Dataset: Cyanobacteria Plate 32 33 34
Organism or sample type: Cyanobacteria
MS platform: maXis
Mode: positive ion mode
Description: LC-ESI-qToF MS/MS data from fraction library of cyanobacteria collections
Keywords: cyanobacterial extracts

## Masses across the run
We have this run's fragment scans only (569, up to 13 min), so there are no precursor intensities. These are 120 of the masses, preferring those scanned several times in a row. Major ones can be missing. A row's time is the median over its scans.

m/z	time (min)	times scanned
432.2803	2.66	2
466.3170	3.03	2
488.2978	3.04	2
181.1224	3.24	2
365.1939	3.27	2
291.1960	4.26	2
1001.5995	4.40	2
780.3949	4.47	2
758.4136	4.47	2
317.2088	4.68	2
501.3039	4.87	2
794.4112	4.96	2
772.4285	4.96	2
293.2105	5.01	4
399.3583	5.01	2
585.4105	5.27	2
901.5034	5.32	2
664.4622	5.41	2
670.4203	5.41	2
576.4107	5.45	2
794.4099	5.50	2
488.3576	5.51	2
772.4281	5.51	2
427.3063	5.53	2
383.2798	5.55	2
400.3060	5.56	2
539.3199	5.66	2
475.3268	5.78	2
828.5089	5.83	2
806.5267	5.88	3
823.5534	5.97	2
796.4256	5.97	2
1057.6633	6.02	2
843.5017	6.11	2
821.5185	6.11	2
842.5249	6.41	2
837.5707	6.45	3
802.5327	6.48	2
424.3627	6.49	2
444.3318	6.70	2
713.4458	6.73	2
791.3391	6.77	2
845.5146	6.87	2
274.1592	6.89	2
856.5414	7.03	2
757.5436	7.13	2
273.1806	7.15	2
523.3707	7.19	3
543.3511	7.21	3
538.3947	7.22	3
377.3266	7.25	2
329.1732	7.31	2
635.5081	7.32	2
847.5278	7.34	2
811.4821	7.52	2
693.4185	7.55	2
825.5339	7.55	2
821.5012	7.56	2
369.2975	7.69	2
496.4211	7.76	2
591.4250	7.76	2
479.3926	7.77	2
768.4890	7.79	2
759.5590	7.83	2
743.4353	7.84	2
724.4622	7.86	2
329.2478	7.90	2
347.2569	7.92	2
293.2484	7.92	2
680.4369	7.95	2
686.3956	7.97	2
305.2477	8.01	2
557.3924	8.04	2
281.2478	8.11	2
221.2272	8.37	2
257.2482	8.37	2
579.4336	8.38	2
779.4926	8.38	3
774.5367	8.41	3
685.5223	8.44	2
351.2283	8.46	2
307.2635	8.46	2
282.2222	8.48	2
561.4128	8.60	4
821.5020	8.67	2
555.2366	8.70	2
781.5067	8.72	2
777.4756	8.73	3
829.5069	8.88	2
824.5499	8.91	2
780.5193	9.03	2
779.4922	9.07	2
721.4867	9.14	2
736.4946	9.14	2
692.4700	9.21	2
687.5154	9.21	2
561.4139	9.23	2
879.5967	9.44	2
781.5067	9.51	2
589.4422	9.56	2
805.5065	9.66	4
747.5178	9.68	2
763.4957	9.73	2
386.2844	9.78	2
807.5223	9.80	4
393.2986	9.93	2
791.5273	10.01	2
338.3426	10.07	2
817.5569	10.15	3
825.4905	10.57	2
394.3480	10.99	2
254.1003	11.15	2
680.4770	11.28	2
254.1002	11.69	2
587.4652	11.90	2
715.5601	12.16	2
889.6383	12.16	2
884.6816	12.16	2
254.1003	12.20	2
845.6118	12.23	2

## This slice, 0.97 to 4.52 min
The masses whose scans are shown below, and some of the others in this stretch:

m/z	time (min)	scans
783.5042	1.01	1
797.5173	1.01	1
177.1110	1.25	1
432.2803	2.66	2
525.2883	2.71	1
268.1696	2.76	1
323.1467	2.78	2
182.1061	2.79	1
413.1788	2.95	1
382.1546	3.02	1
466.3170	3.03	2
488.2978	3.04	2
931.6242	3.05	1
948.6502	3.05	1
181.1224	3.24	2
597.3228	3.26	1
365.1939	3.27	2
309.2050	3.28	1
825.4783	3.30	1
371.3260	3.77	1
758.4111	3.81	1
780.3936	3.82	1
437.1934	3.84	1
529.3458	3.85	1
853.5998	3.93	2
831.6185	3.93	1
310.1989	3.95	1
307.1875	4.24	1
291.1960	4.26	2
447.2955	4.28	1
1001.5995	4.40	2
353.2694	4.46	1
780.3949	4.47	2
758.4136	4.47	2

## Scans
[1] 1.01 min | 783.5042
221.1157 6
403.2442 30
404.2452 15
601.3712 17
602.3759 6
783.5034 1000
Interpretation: Ion formula probably C44H72NaO10+.

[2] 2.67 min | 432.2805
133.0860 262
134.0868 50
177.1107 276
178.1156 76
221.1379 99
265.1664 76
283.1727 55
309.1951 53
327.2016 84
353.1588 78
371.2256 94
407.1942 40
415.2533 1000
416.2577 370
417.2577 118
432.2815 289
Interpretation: Ion formula probably C18H42NO10+. Another ion of the same compound would help confirm this.
Fragment ions:
  133.0860 C6H13O3+
  221.1379 C10H21O5+
  327.2016 C14H31O8+
  371.2256 C16H35O9+ (C2H7NO lost)
  415.2533 C18H39O10+ (NH3 lost)
  432.2815 C18H42NO10+ precursor

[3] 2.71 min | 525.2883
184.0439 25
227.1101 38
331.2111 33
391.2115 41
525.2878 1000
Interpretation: Likely undecaethylene glycol, OCCOCCOCCOCCOCCOCCOCCOCCOCCOCCOCCO (C22H46O12, [M+Na]+). Likely class: Organooxygen compounds. Another ion of the same compound would help confirm this.
Fragment ions:
  331.2111 C15H32NaO6+
  525.2878 C22H46NaO12+ precursor

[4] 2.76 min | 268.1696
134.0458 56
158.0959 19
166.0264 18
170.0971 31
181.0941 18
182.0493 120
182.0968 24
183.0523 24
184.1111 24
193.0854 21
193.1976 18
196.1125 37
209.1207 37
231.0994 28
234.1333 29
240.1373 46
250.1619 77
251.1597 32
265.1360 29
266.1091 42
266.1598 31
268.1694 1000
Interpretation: Likely formula C18H21NO ([M+H]+, ion C18H22NO+).

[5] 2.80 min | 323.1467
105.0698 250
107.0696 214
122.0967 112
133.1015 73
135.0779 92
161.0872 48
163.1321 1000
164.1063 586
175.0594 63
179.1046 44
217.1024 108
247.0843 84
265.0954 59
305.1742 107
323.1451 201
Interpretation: Ion formula probably C15H24NaO6+. The call may need more than this one scan.
Fragment ions:
  105.0698 C8H9+
  107.0696 C4H11O3+
  133.1015 C10H13+
  135.0779 C7H12NaO+
  163.1321 C8H19O3+
  175.0594 C7H11O5+
  179.1046 C9H16NaO2+
  323.1451 C15H24NaO6+ precursor

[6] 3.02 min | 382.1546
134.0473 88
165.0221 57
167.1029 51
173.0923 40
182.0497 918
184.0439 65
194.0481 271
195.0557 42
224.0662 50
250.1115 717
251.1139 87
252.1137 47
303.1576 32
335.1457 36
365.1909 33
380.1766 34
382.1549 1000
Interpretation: Likely CSc1nc(NCC=C(C)C)c2ncn(C3OC(CO)C(O)C3O)c2n1 (C16H23N5O4S, [M+H]+). Likely class: Purine nucleosides.
Ranked candidates for C16H23N5O4S [M+H]+:
  CSc1nc(NCC=C(C)C)c2ncn(C3OC(CO)C(O)C3O)c2n1, p=0.76
  something else, p=0.24
Fragment ions:
  167.1029 C5H15N2O4+
  173.0923 C7H13N2O3+
  182.0497 C6H8N5S+
  224.0662 C9H10N3O4+
  250.1115 C11H16N5S+
  382.1549 C16H24N5O4S+ precursor

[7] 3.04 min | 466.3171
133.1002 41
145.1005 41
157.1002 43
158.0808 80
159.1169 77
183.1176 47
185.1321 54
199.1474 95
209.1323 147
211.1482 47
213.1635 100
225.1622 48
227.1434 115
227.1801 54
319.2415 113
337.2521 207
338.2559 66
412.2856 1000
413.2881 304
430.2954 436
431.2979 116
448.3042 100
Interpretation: [M+H]+, C26H43NO6, CC(CCC(=O)NCC(=O)O)C1CCC2C3C(O)CC4CC(O)CCC4(C)C3CC(O)C12C, glycocholic acid [level 2]. Belongs to Steroids and steroid derivatives.
Fragment ions:
  157.1002 C12H13+
  158.0808 C7H12NO3+
  159.1169 C12H15+
  183.1176 C14H15+
  185.1321 C14H17+
  199.1474 C15H19+
  209.1323 C16H17+
  211.1482 C16H19+
  213.1635 C16H21+
  225.1622 C17H21+
  227.1434 C16H19O+
  227.1801 C17H23+
  319.2415 C24H31+
  337.2521 C24H33O+
  412.2856 C26H38NO3+ (3 H2O lost)
  430.2954 C26H40NO4+ (2 H2O lost)
  448.3042 C26H42NO5+ (H2O lost)

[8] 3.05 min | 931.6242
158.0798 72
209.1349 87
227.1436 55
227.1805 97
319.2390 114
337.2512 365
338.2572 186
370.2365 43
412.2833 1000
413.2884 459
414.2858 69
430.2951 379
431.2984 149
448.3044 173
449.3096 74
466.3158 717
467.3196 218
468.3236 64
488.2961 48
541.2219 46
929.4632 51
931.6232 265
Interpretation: Elutes with scan 7, and together they fit one molecule, C26H43NO6, as [M+H]+ there and [2M+H]+ here. So this ion is probably C52H87N2O12+.
Fragment ions:
  227.1436 C16H19O+
  227.1805 C17H23+
  319.2390 C19H31N2O2+
  337.2512 C24H33O+
  338.2572 C19H34N2O3+•
  370.2365 C23H32NO3+
  412.2833 C26H38NO3+
  430.2951 C26H40NO4+
  448.3044 C26H42NO5+
  466.3158 C26H44NO6+
  488.2961 C35H38NO+
  931.6232 C52H87N2O12+ precursor

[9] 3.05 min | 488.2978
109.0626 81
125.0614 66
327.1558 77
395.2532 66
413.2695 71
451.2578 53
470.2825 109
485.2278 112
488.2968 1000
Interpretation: Appears at about the same time as scan 7, and together they fit one molecule, C26H43NO6, as [M+H]+ there and [M+Na]+ here. That would make the ion C26H43NNaO6+.

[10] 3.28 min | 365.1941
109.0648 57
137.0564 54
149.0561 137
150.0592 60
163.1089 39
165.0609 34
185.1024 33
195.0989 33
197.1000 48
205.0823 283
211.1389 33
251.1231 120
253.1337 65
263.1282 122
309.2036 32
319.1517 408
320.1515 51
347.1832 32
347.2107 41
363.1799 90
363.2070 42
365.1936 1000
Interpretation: Likely formula C18H30O6 ([M+Na]+, ion C18H30NaO6+).
Fragment ions:
  109.0648 C7H9O+
  137.0564 C6H10NaO2+
  149.0561 C7H10NaO2+
  163.1089 C9H16NaO+
  195.0989 C9H16NaO3+
  205.0823 C10H14NaO3+
  263.1282 C15H19O4+
  309.2036 C16H30NaO4+ (C2O2 lost)
  319.1517 C16H24NaO5+ (C2H6O lost)
  347.1832 C18H28NaO5+ (H2O lost)
  365.1936 C18H30NaO6+ precursor

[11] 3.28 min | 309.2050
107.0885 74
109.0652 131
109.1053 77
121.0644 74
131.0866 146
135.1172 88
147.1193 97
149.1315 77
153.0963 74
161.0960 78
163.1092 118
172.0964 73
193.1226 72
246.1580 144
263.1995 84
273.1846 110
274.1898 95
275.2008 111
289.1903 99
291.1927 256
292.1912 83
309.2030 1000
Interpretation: Mass differences fit H2O to 291.1927, 2 H2O to 273.1846, CH2O2 to 263.1995. Fragments with one fitting formula: 135.1172 C10H15+, 109.0652 C7H9O+.

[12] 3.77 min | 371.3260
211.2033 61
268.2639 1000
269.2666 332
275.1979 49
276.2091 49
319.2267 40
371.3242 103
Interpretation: Ion formula probably C21H43N2O3+. This scan alone may not settle the call.
Fragment ions:
  268.2639 C17H34NO+
  371.3242 C21H43N2O3+ precursor

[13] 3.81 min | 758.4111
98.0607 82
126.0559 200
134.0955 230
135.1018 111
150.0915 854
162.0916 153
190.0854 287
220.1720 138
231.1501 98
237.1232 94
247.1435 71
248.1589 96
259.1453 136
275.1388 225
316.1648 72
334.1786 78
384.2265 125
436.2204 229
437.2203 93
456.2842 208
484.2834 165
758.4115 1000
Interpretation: Likely formula C42H55N5O8 ([M+H]+, ion C42H56N5O8+). Likely class: Peptidomimetics.
Fragment ions:
  98.0607 C5H8NO+
  126.0559 C6H8NO2+
  134.0955 C9H12N+
  150.0915 C9H12NO+
  162.0916 C10H12NO+
  190.0854 C11H12NO2+
  231.1501 C14H19N2O+
  237.1232 C12H17N2O3+
  247.1435 C14H19N2O2+
  248.1589 C10H22N3O4+
  259.1453 C15H19N2O2+
  275.1388 C15H19N2O3+
  316.1648 C17H22N3O3+
  758.4115 C42H56N5O8+ precursor

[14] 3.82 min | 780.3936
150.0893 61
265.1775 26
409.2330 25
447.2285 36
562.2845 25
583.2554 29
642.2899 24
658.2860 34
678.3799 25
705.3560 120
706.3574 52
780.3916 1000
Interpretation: Elutes with scan 13, and together they fit one molecule, C42H55N5O8, as [M+H]+ there and [M+Na]+ here. So this ion is probably C42H55N5NaO8+.
Fragment ions:
  150.0893 C7H13NNaO+
  265.1775 C14H26NaO3+
  780.3916 C42H55N5NaO8+ precursor

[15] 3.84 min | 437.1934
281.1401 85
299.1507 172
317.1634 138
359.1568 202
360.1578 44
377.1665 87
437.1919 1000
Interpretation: Ion formula probably C24H30NaO6+. This scan alone may not settle the call.

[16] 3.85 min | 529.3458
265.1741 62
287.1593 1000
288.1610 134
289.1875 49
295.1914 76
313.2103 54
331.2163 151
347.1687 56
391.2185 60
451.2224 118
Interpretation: Candidate ion formulas, none certain: C31H49N2O3S+ 0.12.

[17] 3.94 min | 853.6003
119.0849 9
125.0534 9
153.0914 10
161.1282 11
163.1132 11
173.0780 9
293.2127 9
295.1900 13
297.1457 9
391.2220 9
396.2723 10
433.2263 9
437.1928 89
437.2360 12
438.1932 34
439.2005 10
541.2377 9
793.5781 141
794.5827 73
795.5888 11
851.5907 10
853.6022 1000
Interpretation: Mass differences fit C2H4O2 to 793.5781. Fragments with one fitting formula: 119.0849 C9H11+.

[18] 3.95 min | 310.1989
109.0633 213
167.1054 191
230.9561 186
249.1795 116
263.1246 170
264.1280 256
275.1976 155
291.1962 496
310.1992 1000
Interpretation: Ion formula probably C15H29NNaO4+. Another ion of the same compound would help confirm this.

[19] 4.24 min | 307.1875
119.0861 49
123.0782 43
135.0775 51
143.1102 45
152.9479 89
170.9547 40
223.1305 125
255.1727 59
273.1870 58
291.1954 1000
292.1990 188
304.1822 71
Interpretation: Ion formula probably C16H28NaO4+. This scan alone may not settle the call.

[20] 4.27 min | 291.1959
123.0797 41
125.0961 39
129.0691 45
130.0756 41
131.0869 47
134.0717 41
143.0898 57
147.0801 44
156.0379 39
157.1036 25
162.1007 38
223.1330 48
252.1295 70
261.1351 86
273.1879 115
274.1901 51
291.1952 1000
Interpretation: Ion formula probably C18H27O3+.

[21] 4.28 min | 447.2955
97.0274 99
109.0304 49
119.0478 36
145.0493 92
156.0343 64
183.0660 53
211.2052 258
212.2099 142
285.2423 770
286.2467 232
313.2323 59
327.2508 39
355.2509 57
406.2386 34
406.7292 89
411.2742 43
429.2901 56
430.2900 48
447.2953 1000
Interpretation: Tentatively the lipid MGMG 14:0 (C23H44O9, [M+H-H2O]+).
Fragment ions:
  97.0274 C5H5O2+
  145.0493 C6H9O4+
  183.0660 C9H11O4+
  211.2052 C14H27O+
  285.2423 C17H33O3+
  327.2508 C19H35O4+
  411.2742 C23H39O6+ (2 H2O lost)
  447.2953 C23H43O8+ precursor

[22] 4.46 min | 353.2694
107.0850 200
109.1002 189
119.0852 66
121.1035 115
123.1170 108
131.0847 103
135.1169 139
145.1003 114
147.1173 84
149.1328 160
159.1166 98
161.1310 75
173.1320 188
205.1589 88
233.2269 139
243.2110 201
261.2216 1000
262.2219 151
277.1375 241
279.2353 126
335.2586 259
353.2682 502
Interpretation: Ion formula C21H37O4+; adduct and structure open. Likely class: Fatty Acyls.
Fragment ions:
  107.0850 C8H11+
  109.1002 C8H13+
  119.0852 C9H11+
  123.1170 C9H15+
  131.0847 C10H11+
  135.1169 C10H15+
  145.1003 C11H13+
  147.1173 C11H15+
  149.1328 C11H17+
  159.1166 C12H15+
  173.1320 C13H17+
  205.1589 C14H21O+
  233.2269 C17H29+
  243.2110 C18H27+
  261.2216 C18H29O+ (C3H8O3 lost)
  335.2586 C21H35O3+ (H2O lost)
  353.2682 C21H37O4+ precursor

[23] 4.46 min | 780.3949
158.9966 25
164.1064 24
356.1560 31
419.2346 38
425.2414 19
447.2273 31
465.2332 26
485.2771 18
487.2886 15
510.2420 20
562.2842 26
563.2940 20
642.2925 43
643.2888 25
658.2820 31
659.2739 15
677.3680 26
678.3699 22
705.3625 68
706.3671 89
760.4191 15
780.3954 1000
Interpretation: Ion formula probably C42H55N5NaO8+.
Fragment ions:
  164.1064 C10H14NO+
  510.2420 C34H33NNaO2+
  643.2888 C39H39N4O5+
  658.2820 C33H41N5NaO8+
  705.3625 C40H50N4NaO6+ (C2H5NO2 lost)
  780.3954 C42H55N5NaO8+ precursor

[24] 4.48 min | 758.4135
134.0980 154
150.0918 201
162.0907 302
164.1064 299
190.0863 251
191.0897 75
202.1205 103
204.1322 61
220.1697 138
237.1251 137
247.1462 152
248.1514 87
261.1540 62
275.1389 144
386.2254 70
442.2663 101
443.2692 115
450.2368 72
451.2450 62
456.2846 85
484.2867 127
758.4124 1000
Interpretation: Ion formula probably C42H56N5O8+. Likely class: Peptidomimetics.
Fragment ions:
  150.0918 C9H12NO+
  162.0907 C10H12NO+
  164.1064 C10H14NO+
  190.0863 C11H12NO2+
  220.1697 C14H22NO+
  237.1251 C15H15N3+•
  248.1514 C12H18N5O+
  261.1540 C10H21N4O4+
  275.1389 C15H19N2O3+
  386.2254 C13H32N5O8+
  442.2663 C20H36N5O6+
  443.2692 C29H35N2O2+
  758.4124 C42H56N5O8+ precursor

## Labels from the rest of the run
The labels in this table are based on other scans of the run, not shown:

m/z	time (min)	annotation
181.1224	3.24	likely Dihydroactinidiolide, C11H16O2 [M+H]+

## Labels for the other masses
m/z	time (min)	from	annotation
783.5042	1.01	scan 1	tentatively C44H72NaO10+
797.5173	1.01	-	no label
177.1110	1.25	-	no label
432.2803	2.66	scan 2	tentatively C18H42NO10+
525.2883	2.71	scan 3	likely undecaethylene glycol, C22H46O12 [M+Na]+, usually a lab contaminant
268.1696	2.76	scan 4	probably C18H21NO [M+H]+
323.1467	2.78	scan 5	tentatively C15H24NaO6+
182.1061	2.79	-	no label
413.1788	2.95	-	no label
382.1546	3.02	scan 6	likely CSc1nc(NCC=C(C)C)c2ncn(C3OC(CO)C(O)C3O)c2n1, C16H23N5O4S [M+H]+
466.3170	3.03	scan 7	putatively glycocholic acid, C26H43NO6 [M+H]+
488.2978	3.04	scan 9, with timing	probably [M+Na]+ of the molecule that gives 466.3170 (putatively glycocholic acid)
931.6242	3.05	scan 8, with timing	probably [2M+H]+ of the molecule that gives 466.3170 (putatively glycocholic acid)
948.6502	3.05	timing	probably [2M+NH4]+ of the molecule that gives 466.3170 (putatively glycocholic acid)
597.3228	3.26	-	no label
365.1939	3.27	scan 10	probably C18H30O6 [M+Na]+
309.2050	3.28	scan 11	no label
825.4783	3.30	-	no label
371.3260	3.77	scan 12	tentatively C21H43N2O3+
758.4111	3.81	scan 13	probably C42H55N5O8 [M+H]+
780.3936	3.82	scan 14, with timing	probably [M+Na]+ of the molecule that gives 758.4111 (C42H55N5O8)
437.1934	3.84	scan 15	tentatively C24H30NaO6+
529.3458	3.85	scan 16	no label
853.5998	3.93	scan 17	no label
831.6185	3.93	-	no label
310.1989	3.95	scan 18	tentatively C15H29NNaO4+
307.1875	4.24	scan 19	tentatively C16H28NaO4+
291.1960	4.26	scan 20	tentatively C18H27O3+
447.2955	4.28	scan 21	tentatively MGMG 14:0, C23H44O9 [M+H-H2O]+
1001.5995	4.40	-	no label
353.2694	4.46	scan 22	C21H37O4+
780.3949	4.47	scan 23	tentatively C42H55N5NaO8+
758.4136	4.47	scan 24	tentatively C42H56N5O8+

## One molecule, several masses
- At 3.03 min, 4 masses probably come from one molecule, putatively glycocholic acid (C26H43NO6): 466.3170 [M+H]+, 488.2978 [M+Na]+, 931.6242 [2M+H]+ and 948.6502 [2M+NH4]+.
- At 3.81 min, 2 masses probably come from one molecule, C42H55N5O8: 758.4111 [M+H]+ and 780.3936 [M+Na]+.